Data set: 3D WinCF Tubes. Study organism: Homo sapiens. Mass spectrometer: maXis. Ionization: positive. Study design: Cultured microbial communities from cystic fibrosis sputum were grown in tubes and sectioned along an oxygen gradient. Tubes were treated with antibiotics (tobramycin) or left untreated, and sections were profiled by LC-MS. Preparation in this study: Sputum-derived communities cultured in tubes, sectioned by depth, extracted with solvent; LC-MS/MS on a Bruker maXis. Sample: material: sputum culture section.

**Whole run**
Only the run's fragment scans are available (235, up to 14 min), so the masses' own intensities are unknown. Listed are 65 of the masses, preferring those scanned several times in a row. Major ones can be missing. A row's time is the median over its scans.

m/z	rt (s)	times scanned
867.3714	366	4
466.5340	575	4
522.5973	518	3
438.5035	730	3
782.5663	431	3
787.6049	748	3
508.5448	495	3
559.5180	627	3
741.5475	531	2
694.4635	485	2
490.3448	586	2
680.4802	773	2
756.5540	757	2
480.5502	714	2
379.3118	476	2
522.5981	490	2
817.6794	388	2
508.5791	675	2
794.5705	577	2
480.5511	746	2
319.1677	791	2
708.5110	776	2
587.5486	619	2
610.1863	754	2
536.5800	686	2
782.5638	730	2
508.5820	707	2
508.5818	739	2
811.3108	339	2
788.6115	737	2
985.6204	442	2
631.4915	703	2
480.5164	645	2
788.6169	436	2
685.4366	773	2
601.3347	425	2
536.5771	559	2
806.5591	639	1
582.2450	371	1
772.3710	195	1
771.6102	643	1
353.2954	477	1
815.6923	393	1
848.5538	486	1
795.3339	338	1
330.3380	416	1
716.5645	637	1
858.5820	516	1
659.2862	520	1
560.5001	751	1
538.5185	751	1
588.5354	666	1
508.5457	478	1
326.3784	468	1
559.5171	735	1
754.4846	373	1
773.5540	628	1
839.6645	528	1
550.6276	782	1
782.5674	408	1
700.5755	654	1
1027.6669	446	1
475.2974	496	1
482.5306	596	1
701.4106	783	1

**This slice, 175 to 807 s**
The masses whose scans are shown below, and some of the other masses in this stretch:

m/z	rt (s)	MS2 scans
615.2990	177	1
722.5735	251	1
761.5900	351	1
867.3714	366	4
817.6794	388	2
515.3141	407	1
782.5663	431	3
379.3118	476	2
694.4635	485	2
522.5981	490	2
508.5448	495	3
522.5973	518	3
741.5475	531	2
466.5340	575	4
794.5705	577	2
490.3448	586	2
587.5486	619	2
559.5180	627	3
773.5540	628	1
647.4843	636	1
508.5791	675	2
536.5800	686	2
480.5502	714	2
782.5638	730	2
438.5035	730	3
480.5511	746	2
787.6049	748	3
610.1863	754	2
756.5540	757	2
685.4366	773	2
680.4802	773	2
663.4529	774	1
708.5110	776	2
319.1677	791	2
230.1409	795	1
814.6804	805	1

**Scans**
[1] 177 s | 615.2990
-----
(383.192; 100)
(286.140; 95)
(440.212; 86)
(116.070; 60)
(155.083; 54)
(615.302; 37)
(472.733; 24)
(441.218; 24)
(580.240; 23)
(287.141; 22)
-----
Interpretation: Small ions: 116.070 C5H10NO2+. No formula scored well. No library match.

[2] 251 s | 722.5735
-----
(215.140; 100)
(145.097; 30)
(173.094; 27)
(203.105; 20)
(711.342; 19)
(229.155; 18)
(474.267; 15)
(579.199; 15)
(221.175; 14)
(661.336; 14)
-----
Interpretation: No formula scored well. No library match.

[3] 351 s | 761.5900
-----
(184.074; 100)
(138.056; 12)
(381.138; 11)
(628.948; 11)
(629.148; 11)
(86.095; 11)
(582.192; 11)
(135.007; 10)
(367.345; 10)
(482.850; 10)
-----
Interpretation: Small ions: 86.095 C5H12N+. No formula scored well. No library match.

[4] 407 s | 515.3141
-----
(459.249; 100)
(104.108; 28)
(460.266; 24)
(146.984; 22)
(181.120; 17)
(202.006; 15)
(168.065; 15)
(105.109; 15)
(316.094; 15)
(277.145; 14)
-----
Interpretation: Precursor loses C4H8 to 459.249. Small ions: 104.108 C5H14NO+. No formula scored well. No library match.

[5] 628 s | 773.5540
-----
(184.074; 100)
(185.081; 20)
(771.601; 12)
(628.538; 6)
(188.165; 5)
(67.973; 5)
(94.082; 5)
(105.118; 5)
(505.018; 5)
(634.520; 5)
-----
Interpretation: Tentatively the lipid PC 34:3;O (C42H78NO9P, [M+H]+). The selected precursor is its M+1 isotope peak.

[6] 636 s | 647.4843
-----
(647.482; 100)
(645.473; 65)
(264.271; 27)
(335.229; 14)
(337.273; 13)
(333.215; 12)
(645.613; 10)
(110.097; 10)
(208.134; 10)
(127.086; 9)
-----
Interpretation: Small ions: 110.097 C7H12N+. No formula scored well. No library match.

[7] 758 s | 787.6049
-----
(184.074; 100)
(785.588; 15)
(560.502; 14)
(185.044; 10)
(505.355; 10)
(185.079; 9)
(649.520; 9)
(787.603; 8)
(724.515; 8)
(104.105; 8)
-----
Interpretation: Best ion formula, uncertain: C47H84N2O5P+. A better scan would help confirm this.
Annotated peaks:
- 505.355 = C29H50N2O3P+
- 787.603 = C47H84N2O5P+ (precursor)

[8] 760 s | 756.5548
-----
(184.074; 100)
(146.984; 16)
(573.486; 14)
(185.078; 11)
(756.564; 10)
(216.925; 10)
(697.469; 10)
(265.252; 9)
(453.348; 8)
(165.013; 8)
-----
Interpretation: Probably PC 34:3, C42H78NO8P, as [M+H]+.
Annotated peaks:
- 146.984 = C4H4O4P+
- 265.252 = C18H33O+
- 453.348 = C27H50O3P+
- 573.486 = C37H65O4+

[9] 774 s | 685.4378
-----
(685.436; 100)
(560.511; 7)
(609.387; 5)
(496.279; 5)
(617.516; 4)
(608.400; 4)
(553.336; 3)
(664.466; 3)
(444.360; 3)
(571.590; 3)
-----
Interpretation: The ion is C42H63NaO4P+. This ion alone may not settle the call.

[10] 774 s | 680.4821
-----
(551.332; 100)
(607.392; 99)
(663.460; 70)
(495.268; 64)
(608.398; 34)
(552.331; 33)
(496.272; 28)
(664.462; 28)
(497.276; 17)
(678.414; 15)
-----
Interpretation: Best ion formula, uncertain: C42H67NO4P+. Likely class: Organic phosphoric acids and derivatives. A better scan would help confirm this.
Annotated peaks:
- 495.268 = C30H40O4P+
- 497.276 = C30H42O4P+
- 607.392 = C38H56O4P+ (C4H11N lost)

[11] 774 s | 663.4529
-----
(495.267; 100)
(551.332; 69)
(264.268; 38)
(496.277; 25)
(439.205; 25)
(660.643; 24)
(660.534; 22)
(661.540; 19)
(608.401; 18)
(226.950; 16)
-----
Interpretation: Tentatively Tris(2,4-di-tert-butylphenyl)phosphate, CC(C)(C)c1ccc(OP(=O)(Oc2ccc(C(C)(C)C)cc2C(C)(C)C)Oc2ccc(C(C)(C)C)cc2C(C)(C)C)c(C(C)(C)C)c1 (C42H63O4P, [M+H]+).

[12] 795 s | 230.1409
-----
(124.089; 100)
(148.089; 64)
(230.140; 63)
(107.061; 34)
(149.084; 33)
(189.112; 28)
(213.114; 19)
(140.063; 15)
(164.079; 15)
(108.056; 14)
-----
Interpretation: Precursor loses NH3 to 213.114. No formula scored well. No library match.

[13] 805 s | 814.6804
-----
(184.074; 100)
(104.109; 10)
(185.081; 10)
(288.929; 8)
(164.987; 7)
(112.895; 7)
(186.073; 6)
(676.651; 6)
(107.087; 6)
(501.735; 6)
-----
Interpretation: Tentatively the lipid SM 42:2;O2 (C47H93N2O6P, [M+H]+). The selected precursor is its M+1 isotope peak.

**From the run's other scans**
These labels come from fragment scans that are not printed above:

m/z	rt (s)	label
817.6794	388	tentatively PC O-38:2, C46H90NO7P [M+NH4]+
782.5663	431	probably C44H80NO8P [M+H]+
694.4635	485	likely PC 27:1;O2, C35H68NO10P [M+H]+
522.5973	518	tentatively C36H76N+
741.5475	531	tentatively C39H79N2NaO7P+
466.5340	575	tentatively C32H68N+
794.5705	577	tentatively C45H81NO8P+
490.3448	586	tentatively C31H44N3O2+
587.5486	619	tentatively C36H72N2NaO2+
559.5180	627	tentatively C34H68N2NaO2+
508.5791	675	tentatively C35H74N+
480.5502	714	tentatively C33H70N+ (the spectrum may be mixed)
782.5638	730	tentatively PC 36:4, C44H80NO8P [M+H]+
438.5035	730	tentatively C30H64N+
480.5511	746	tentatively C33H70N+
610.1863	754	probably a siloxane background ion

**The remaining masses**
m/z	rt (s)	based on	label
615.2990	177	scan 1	unknown
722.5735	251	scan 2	unknown
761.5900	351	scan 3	unknown
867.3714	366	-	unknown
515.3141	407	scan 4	unknown
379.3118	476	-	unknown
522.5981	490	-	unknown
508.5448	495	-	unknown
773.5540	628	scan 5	perhaps an isotope peak of C42H79NO9P+
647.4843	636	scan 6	unknown
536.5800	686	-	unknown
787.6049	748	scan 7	tentatively C47H84N2O5P+
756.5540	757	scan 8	likely PC 34:3, C42H78NO8P [M+H]+
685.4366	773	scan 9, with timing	probably [M+Na]+ of the molecule that gives 663.4529 (tentatively Tris(2,4-di-tert-butylphenyl)phosphate), usually a lab contaminant
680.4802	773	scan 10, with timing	probably [M+NH4]+ of the molecule that gives 663.4529 (tentatively Tris(2,4-di-tert-butylphenyl)phosphate), usually a lab contaminant
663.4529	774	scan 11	tentatively Tris(2,4-di-tert-butylphenyl)phosphate, C42H63O4P [M+H]+, usually a lab contaminant
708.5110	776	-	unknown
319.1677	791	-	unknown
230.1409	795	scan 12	unknown
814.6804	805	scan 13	perhaps an isotope peak of C47H94N2O6P+

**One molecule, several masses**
- At 774 s, 3 masses probably come from one molecule, tentatively Tris(2,4-di-tert-butylphenyl)phosphate (C42H63O4P), usually a lab contaminant: 663.4529 [M+H]+, 685.4366 [M+Na]+ and 680.4802 [M+NH4]+.